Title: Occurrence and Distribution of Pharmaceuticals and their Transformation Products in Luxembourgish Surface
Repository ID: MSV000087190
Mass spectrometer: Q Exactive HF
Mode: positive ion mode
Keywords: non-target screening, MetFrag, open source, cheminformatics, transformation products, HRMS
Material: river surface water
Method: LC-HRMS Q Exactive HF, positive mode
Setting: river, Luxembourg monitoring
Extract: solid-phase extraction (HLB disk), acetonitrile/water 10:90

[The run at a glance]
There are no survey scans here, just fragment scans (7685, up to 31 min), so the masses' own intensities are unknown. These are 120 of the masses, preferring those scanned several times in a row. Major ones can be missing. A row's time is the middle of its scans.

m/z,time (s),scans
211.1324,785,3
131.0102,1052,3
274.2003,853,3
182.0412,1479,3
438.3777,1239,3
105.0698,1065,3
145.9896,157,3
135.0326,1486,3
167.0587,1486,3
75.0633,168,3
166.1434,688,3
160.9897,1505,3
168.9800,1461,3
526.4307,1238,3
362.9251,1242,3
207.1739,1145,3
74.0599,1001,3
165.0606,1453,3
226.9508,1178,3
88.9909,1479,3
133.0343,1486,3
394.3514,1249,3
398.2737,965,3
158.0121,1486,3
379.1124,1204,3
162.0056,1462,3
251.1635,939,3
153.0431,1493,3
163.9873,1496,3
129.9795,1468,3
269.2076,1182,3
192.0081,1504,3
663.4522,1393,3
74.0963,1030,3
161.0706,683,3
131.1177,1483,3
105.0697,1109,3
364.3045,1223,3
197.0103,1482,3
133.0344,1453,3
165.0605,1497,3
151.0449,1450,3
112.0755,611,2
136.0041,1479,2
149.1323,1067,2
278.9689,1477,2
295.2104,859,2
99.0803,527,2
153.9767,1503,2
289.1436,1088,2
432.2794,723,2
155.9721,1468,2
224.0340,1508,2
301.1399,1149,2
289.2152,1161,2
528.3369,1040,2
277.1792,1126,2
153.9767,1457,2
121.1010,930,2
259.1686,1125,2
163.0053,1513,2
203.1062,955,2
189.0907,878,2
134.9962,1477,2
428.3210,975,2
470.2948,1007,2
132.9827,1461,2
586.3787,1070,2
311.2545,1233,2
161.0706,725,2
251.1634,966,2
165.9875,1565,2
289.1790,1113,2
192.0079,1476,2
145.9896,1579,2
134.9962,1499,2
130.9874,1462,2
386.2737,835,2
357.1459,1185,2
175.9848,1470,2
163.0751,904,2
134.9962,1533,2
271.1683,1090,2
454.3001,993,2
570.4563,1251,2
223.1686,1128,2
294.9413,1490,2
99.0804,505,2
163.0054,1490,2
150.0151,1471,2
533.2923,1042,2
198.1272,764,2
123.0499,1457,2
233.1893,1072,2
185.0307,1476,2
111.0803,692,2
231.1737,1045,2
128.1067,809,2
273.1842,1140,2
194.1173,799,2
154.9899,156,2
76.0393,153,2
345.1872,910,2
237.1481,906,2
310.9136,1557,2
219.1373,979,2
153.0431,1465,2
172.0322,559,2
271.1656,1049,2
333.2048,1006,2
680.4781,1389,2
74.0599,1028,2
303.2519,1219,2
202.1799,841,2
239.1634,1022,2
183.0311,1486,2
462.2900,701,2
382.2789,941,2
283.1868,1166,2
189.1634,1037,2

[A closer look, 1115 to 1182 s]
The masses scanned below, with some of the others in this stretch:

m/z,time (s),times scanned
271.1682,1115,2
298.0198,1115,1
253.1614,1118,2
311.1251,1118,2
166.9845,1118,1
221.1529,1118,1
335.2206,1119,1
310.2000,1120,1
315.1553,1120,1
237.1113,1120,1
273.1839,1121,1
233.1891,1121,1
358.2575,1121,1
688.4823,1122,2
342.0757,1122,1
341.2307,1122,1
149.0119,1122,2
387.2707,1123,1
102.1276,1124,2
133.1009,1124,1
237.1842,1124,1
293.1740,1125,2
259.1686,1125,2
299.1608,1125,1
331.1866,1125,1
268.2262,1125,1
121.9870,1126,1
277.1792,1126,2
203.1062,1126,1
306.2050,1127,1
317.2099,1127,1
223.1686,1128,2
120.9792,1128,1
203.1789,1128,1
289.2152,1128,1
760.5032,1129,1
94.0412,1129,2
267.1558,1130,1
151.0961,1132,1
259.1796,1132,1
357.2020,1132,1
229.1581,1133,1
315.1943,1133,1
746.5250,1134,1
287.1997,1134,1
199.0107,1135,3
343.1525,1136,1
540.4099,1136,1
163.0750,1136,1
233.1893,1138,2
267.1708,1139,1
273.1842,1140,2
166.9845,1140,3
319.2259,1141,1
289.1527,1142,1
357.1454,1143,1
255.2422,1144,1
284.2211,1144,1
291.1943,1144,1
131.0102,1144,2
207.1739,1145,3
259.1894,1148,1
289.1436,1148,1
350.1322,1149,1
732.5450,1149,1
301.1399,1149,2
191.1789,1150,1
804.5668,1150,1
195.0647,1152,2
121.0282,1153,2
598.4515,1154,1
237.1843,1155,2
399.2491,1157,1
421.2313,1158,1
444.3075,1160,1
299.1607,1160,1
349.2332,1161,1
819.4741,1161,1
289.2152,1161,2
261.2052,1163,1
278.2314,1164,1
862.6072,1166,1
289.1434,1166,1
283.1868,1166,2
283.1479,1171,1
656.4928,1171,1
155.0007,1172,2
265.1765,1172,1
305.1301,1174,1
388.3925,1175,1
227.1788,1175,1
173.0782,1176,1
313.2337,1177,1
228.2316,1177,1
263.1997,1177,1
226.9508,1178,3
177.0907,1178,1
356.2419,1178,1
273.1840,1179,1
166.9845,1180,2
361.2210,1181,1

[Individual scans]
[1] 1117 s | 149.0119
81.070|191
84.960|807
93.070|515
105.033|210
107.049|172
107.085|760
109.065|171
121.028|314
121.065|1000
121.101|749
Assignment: Unassigned.

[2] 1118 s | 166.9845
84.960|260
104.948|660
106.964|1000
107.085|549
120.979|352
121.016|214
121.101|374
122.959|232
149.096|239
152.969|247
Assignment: Likely nickel adduct ion: NiC3H9O4+. Estimated probability 0.69.

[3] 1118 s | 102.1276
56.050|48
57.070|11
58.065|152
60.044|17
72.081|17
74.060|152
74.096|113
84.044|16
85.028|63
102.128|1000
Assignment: Tentatively Triethylamine, CCN(CC)CC (C6H15N, [M+H]+).

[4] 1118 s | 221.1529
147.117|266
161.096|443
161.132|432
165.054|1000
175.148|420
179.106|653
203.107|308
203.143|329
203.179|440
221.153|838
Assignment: The ion is C14H21O2+. Estimated probability 1.00.
Peak assignments: m/z 221.153 C14H21O2+ precursor; m/z 203.143 C14H19O+ (loss of H2O); m/z 179.106 C11H15O2+ (loss of C3H6); m/z 175.148 C13H19+ (loss of CH2O2); m/z 161.132 C12H17+ (loss of C2H4O2); m/z 161.096 C11H13O+ (loss of C3H8O); m/z 147.117 C11H15+ (loss of C3H6O2)

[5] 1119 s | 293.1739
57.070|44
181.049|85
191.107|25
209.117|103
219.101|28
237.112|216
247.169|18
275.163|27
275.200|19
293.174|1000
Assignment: Ion C17H25O4+, likely [M+H]+ of C17H24O4; structure open. Estimated probability 0.78.
Peak assignments: m/z 293.174 C17H25O4+ precursor; m/z 275.163 C17H23O3+ (loss of H2O); m/z 247.169 C16H23O2+ (loss of CH2O2); m/z 237.112 C13H17O4+ (loss of C4H8); m/z 219.101 C13H15O3+ (loss of C4H10O); m/z 209.117 C12H17O3+ (loss of C5H8O); m/z 191.107 C12H15O2+; m/z 181.049 C9H9O4+; m/z 57.070 C4H9+

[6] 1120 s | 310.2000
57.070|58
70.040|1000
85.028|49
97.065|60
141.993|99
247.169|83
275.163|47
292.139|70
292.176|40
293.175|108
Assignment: Appears at about the same time as scan 5, and together they fit one molecule, C17H24O4, as [M+H]+ there and [M+NH4]+ here. The ion is then C17H28NO4+.
Peak assignments: m/z 293.175 C17H25O4+ (loss of NH3); m/z 275.163 C17H23O3+ (loss of H2O + NH3); m/z 247.169 C16H23O2+ (loss of CH5NO2); m/z 97.065 C6H9O+; m/z 85.028 C4H5O2+; m/z 57.070 C4H9+

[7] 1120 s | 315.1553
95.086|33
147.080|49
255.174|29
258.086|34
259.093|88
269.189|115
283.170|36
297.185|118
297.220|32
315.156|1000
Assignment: Comes out with scan 5, and the two masses fit one molecule, C17H24O4, as [M+H]+ there and [M+Na]+ here. Going by this scan only: Neutral losses: C4H8 to 259.093. Low-mass fragments fit 95.086 C7H11+.

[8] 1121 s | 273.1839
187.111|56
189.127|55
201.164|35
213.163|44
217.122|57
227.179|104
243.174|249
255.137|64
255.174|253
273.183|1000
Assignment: The ion is C18H25O2+. A better scan would help confirm this. Estimated probability 0.94.
Peak assignments: m/z 273.183 C18H25O2+ precursor; m/z 255.174 C18H23O+ (loss of H2O); m/z 243.174 C17H23O+ (loss of CH2O); m/z 227.179 C17H23+ (loss of CH2O2); m/z 217.122 C14H17O2+ (loss of C4H8); m/z 213.163 C16H21+ (loss of C2H4O2); m/z 201.164 C15H21+ (loss of C3H4O2); m/z 189.127 C13H17O+ (loss of C5H8O); m/z 187.111 C13H15O+ (loss of C5H10O)

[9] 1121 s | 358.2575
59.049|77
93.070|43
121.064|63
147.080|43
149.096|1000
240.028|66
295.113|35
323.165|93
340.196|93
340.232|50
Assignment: Ion formula probably C19H36NO5+. A better scan would help confirm this. Estimated probability 0.70.
Peak assignments: m/z 149.096 C10H13O+; m/z 147.080 C10H11O+; m/z 121.064 C8H9O+; m/z 93.070 C7H9+; m/z 59.049 C3H7O+

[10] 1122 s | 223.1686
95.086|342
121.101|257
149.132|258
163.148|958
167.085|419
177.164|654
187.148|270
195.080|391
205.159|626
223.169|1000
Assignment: Ion C14H23O2+, likely [M+H]+ of C14H22O2; structure open. Estimated probability 0.88.
Peak assignments: m/z 223.169 C14H23O2+ precursor; m/z 205.159 C14H21O+ (loss of H2O); m/z 187.148 C14H19+ (loss of 2 H2O); m/z 177.164 C13H21+ (loss of CH2O2); m/z 163.148 C12H19+ (loss of C2H4O2); m/z 149.132 C11H17+ (loss of C3H6O2); m/z 121.101 C9H13+; m/z 95.086 C7H11+

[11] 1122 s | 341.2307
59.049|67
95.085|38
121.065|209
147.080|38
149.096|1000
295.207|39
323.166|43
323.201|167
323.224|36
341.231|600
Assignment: Tentative formulas, best first: C19H33O5+, score 0.75. Assuming C19H33O5+: assigned product ions: 149.096 C10H13O+, 121.065 C8H9O+, 59.049 C3H7O+.

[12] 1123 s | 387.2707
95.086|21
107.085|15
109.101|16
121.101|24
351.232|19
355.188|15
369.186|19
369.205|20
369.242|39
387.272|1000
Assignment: Ion C19H40NaO6+, likely [M+Na]+ of C19H40O6; structure open. Estimated probability 0.86. Likely class: Organooxygen compounds. Another ion of the same compound would help confirm this.
Peak assignments: m/z 387.272 C19H40NaO6+ precursor; m/z 121.101 C9H13+; m/z 109.101 C8H13+; m/z 107.085 C8H11+; m/z 95.086 C7H11+

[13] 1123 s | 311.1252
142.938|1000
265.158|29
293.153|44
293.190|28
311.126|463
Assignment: Ion formula probably C19H19O4+. The call may need more than this one scan. Some main peaks are unassigned, so the spectrum may be mixed.

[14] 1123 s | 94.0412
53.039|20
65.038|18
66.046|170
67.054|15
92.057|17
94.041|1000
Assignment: Neutral losses: CO to 66.046. Low-mass fragments fit 65.038 C5H5+, 53.039 C4H5+.

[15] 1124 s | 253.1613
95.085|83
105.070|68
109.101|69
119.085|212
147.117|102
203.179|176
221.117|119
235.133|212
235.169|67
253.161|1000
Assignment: Low-mass fragments fit 147.117 C11H15+, 119.085 C9H11+, 109.101 C8H13+, 105.070 C8H9+, 95.085 C7H11+.

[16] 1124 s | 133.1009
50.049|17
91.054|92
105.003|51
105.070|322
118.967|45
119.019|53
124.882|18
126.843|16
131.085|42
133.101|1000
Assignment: Ion formula probably C10H13+. May be an in-source fragment. Estimated probability 0.81.
Peak assignments: m/z 133.101 C10H13+ precursor; m/z 105.070 C8H9+ (loss of C2H4); m/z 91.054 C7H7+ (loss of C3H6)

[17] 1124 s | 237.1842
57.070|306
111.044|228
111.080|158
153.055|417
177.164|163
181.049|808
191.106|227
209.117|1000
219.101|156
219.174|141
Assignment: Ion C15H25O2+, likely [M+H]+ of C15H24O2; structure open. Some main peaks are unassigned, so the spectrum may be mixed.

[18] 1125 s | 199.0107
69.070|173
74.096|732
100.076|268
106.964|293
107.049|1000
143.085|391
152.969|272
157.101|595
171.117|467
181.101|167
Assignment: Likely nickel adduct ion: NiC4H13O5+. A better scan would help confirm this. Estimated probability 0.72.

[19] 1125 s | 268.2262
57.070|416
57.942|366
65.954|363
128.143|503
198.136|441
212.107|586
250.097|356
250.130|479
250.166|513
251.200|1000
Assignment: Ion formula probably C16H30NO2+.

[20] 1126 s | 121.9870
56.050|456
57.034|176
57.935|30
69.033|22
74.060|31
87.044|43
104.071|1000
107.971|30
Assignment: Likely inorganic or metal-containing ion. A better scan would help confirm this. Estimated probability 0.59.

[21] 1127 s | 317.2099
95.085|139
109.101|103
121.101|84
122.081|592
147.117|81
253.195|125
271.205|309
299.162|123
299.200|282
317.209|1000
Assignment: Ion formula probably C20H29O3+. Estimated probability 0.88.
Candidates for C20H28O3 [M+H]+, with the chance of each: CC(C)(O)c1ccc2c(c1)CCC1C(C)(C(=O)O)CCCC21C, p=0.21; 12-hydroxy-kaura-9(11),16-dien-18-oic acid, C=C1CC23CCC4C(C)(C(=O)O)CCCC4(C)C2=CC(O)C1C3, p=0.12; CC1(C(=O)O)CCCC2(C)C3=CCC4CC3(C=C4CO)CCC12, p=0.03; other, p=0.64
Peak assignments: m/z 317.209 C20H29O3+ precursor; m/z 299.200 C20H27O2+ (loss of H2O); m/z 271.205 C19H27O+ (loss of CH2O2); m/z 253.195 C19H25+ (loss of CH2O2 + H2O); m/z 147.117 C11H15+; m/z 121.101 C9H13+; m/z 109.101 C8H13+; m/z 95.085 C7H11+

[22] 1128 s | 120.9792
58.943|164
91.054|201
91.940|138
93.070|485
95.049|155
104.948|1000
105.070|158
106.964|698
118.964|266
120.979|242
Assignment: Likely inorganic or metal-containing ion. Estimated probability 0.80.

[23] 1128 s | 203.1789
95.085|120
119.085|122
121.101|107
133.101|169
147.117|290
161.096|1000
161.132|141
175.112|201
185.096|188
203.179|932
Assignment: The ion is C15H23+.

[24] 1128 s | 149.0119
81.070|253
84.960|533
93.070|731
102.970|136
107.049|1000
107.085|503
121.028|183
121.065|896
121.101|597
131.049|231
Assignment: Neutral losses: C2H6O to 102.970.

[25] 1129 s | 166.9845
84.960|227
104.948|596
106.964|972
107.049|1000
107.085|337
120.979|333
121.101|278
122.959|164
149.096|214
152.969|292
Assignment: Likely nickel adduct ion: NiC3H9O4+. Estimated probability 0.57.

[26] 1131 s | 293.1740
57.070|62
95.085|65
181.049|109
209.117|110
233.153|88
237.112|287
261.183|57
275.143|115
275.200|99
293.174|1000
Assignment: Ion C17H25O4+, likely [M+H]+ of C17H24O4; structure open. Estimated probability 0.84.
Peak assignments: m/z 293.174 C17H25O4+ precursor; m/z 237.112 C13H17O4+ (loss of C4H8); m/z 233.153 C15H21O2+ (loss of C2H4O2); m/z 209.117 C12H17O3+ (loss of C5H8O); m/z 181.049 C9H9O4+; m/z 95.085 C7H11+; m/z 57.070 C4H9+

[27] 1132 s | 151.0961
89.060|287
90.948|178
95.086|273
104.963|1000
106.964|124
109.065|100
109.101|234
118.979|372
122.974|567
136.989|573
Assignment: Ion C6H15O4+, likely [M+H]+ of C6H14O4; structure open. Some main peaks are unassigned, so the spectrum may be mixed.

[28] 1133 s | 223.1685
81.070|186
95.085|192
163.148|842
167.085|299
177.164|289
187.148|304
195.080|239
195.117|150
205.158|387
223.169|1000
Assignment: Ion C14H23O2+, likely [M+H]+ of C14H22O2; structure open. Estimated probability 0.84.
Peak assignments: m/z 223.169 C14H23O2+ precursor; m/z 205.158 C14H21O+ (loss of H2O); m/z 187.148 C14H19+ (loss of 2 H2O); m/z 177.164 C13H21+ (loss of CH2O2); m/z 163.148 C12H19+ (loss of C2H4O2); m/z 95.085 C7H11+; m/z 81.070 C6H9+

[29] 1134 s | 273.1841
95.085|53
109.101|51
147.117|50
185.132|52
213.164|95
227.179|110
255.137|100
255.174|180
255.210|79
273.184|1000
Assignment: Ion formula probably C18H25O2+. Estimated probability 0.78.
Peak assignments: m/z 273.184 C18H25O2+ precursor; m/z 255.174 C18H23O+ (loss of H2O); m/z 227.179 C17H23+ (loss of CH2O2); m/z 213.164 C16H21+ (loss of C2H4O2); m/z 185.132 C14H17+ (loss of C4H8O2); m/z 147.117 C11H15+; m/z 109.101 C8H13+; m/z 95.085 C7H11+

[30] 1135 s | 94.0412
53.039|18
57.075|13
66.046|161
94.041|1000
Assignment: Ion formula probably C2H9NOP+. Estimated probability 0.51.

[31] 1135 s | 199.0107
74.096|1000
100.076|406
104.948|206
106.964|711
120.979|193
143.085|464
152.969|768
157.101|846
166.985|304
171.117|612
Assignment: Likely nickel adduct ion: NiC4H13O5+. Estimated probability 0.73.

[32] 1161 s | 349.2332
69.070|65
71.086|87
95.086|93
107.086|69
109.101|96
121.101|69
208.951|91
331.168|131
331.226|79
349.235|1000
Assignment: Low-mass fragments fit 121.101 C9H13+, 109.101 C8H13+, 107.086 C8H11+, 95.086 C7H11+, 71.086 C5H11+, 69.070 C5H9+.

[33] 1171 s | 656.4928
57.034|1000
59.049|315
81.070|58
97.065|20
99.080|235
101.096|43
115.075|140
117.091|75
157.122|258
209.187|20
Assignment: Ion C33H70NO11+, likely [M+NH4]+ of C33H66O11; structure open. Estimated probability 0.96. Likely class: Organooxygen compounds.
Candidates for C33H66O11 [M+NH4]+, with the chance of each: C=CCOCC(C)OCC(C)OCC(C)OCC(C)OCC(C)OCC(C)OCC(C)OCC(C)OCC(C)OCC(C)O (in silico), p=0.10; C=CCOC(C)COC(C)COC(C)COC(C)COC(C)COC(C)COC(C)COC(C)COC(C)COC(C)CO (in silico), p=0.08; CCC(C)(C)C(=O)OCC(C)OCC(C)OCC(C)OCC(C)OCC(C)OCC(C)OCC(C)OCC(C)OCC(C)O, p=0.03; C=CCOCCCOCCCOCCCOCCCOCCCOCCCOCCCOCCCOCCCOCC(C)O, p=0.03; other, p=0.76
Peak assignments: m/z 157.122 C9H17O2+; m/z 117.091 C6H13O2+; m/z 115.075 C6H11O2+; m/z 101.096 C6H13O+; m/z 99.080 C6H11O+; m/z 81.070 C6H9+; m/z 59.049 C3H7O+; m/z 57.034 C3H5O+

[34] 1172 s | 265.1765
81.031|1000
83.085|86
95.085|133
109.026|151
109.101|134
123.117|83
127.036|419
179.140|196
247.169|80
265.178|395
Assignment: Low-mass fragments fit 123.117 C9H15+, 109.101 C8H13+, 95.085 C7H11+, 83.085 C6H11+.

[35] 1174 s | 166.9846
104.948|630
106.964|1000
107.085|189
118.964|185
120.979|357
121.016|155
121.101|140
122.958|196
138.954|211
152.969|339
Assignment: Likely inorganic or metal-containing ion. Estimated probability 0.80.

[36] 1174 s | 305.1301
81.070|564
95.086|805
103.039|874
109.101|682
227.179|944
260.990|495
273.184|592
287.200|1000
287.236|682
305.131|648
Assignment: The ion is C12H27NaO3PS+. Another ion of the same compound would help confirm this.

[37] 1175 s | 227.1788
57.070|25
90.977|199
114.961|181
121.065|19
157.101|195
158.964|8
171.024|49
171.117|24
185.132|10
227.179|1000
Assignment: The ion is C17H23+. A better scan would help confirm this.

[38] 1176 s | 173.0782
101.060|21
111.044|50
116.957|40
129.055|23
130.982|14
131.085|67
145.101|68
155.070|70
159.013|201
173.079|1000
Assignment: Ion formula probably C6H14NaO4+. Another ion of the same compound would help confirm this.

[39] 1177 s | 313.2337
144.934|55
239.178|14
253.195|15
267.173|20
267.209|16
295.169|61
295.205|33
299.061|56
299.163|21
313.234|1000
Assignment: The ion is C16H34NaO4+. Another ion of the same compound would help confirm this.

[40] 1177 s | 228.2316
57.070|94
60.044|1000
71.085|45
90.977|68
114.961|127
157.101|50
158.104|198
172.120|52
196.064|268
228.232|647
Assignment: Ion C14H30NO+, likely [M+H]+ of C14H29NO; structure open. Estimated probability 0.83.
Candidates for C14H29NO [M+H]+, with the chance of each: N-dodecylacetamide, CCCCCCCCCCCCNC(C)=O, p=0.28; other, p=0.72
Peak assignments: m/z 228.232 C14H30NO+ precursor; m/z 71.085 C5H11+; m/z 60.044 C2H6NO+; m/z 57.070 C4H9+

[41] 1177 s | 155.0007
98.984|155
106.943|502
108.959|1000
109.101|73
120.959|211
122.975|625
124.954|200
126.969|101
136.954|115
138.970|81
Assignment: Neutral losses: C2H4 to 126.969, CH4O to 122.975, C2H6O to 108.959.

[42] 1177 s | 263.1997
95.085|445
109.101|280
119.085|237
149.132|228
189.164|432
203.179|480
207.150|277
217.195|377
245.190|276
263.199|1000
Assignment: The ion is C17H27O2+. Estimated probability 0.99.
Peak assignments: m/z 263.199 C17H27O2+ precursor; m/z 245.190 C17H25O+ (loss of H2O); m/z 217.195 C16H25+ (loss of CH2O2); m/z 203.179 C15H23+ (loss of C2H4O2); m/z 189.164 C14H21+ (loss of C3H6O2); m/z 149.132 C11H17+; m/z 119.085 C9H11+; m/z 109.101 C8H13+; m/z 95.085 C7H11+

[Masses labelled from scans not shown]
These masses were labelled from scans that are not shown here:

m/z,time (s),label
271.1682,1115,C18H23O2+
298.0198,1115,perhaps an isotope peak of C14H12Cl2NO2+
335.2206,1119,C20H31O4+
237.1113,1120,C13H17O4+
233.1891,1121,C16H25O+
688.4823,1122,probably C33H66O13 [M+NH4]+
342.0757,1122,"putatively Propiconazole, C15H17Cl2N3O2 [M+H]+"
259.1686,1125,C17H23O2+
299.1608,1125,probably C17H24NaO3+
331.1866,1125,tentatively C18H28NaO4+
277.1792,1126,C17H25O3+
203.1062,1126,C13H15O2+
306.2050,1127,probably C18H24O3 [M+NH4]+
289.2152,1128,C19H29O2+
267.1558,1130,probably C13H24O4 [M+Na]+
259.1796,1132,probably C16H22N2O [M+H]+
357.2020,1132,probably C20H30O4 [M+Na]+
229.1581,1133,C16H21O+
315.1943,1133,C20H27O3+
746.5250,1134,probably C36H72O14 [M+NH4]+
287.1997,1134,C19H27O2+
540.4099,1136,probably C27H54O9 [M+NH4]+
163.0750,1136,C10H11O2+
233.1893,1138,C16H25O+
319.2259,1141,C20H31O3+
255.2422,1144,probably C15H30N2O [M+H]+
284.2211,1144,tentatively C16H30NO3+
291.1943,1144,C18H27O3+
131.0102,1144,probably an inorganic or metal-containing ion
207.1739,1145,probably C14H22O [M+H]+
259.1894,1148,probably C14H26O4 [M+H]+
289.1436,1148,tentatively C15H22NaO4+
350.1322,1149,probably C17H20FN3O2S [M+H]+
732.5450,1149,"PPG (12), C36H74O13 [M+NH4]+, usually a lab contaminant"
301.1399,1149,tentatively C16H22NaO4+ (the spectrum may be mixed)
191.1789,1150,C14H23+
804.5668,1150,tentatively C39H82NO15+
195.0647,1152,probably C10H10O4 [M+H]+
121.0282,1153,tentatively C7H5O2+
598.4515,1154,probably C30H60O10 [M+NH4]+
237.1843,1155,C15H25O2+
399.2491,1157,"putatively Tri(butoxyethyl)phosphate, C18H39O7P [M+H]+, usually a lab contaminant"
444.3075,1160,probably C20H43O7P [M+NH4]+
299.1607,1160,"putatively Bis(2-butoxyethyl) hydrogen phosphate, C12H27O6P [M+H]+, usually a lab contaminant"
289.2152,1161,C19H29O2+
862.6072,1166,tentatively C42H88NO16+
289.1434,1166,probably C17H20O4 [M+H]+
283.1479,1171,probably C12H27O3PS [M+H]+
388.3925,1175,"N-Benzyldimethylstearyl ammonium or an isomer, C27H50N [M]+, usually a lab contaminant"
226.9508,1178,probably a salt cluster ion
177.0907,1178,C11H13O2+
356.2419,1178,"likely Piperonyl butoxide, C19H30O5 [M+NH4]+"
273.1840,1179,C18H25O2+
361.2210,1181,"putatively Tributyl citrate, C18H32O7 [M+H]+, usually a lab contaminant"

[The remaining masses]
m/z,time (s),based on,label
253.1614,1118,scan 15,unknown
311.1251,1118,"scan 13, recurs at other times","tentatively C19H19O4+ (the spectrum may be mixed) (perhaps background, or a peak's tail)"
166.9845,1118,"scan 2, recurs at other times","probably a nickel adduct ion (perhaps background, or a peak's tail)"
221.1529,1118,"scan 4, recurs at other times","C14H21O2+ (perhaps background, or a peak's tail)"
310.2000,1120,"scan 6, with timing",probably [M+NH4]+ of the molecule that gives 293.1740 (C17H24O4)
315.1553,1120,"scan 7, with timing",probably [M+Na]+ of the molecule that gives 293.1740 (C17H24O4)
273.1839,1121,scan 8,probably C18H25O2+
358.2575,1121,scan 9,tentatively C19H36NO5+
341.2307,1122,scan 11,unknown
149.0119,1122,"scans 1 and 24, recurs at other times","unknown (perhaps background, or a peak's tail)"
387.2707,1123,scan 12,probably C19H40O6 [M+Na]+
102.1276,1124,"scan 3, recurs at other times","tentatively Triethylamine, C6H15N [M+H]+, usually a lab contaminant (perhaps background, or a peak's tail)"
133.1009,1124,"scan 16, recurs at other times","tentatively C10H13+ (perhaps background, or a peak's tail)"
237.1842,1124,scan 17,probably C15H24O2 [M+H]+ (the spectrum may be mixed)
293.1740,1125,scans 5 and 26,probably C17H24O4 [M+H]+
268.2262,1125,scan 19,tentatively C16H30NO2+
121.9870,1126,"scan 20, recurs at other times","probably an inorganic or metal-containing ion (perhaps background, or a peak's tail)"
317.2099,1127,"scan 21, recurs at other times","tentatively C20H29O3+ (perhaps background, or a peak's tail)"
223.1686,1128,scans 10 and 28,probably C14H22O2 [M+H]+
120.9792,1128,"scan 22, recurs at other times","probably an inorganic or metal-containing ion (perhaps background, or a peak's tail)"
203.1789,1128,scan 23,probably C15H23+
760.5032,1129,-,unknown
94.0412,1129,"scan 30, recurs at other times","tentatively C2H9NOP+ (perhaps background, or a peak's tail)"
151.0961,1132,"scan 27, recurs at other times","probably C6H14O4 [M+H]+ (the spectrum may be mixed) (perhaps background, or a peak's tail)"
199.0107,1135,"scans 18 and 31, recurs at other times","probably a nickel adduct ion (perhaps background, or a peak's tail)"
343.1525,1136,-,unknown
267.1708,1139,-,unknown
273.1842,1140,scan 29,tentatively C18H25O2+
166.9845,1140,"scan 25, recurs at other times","probably a nickel adduct ion (perhaps background, or a peak's tail)"
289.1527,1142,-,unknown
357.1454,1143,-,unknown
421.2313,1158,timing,"probably [M+Na]+ of the molecule that gives 399.2491 (putatively Tri(butoxyethyl)phosphate), usually a lab contaminant"
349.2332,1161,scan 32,unknown
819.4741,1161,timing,"probably [2M+Na]+ of the molecule that gives 399.2491 (putatively Tri(butoxyethyl)phosphate), usually a lab contaminant"
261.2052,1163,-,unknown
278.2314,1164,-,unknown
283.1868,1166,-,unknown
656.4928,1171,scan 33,probably C33H66O11 [M+NH4]+
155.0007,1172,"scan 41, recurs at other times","unknown (perhaps background, or a peak's tail)"
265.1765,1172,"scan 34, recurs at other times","unknown (perhaps background, or a peak's tail)"
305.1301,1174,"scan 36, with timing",probably [M+Na]+ of the molecule that gives 283.1479 (C12H27O3PS)
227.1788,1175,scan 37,probably C17H23+
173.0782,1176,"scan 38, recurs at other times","tentatively C6H14NaO4+ (perhaps background, or a peak's tail)"
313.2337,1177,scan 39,probably C16H34NaO4+
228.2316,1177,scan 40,probably C14H29NO [M+H]+
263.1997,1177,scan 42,C17H27O2+
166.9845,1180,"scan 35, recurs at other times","probably an inorganic or metal-containing ion (perhaps background, or a peak's tail)"

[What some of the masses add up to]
- At 1125 s, 3 masses probably come from one molecule, C17H24O4: 293.1740 [M+H]+, 315.1553 [M+Na]+ and 310.2000 [M+NH4]+.
- At 1157 s, 3 masses probably come from one molecule, putatively Tri(butoxyethyl)phosphate (C18H39O7P), usually a lab contaminant: 399.2491 [M+H]+, 421.2313 [M+Na]+ and 819.4741 [2M+Na]+.
- At 1171 s, 2 masses probably come from one molecule, C12H27O3PS: 283.1479 [M+H]+ and 305.1301 [M+Na]+.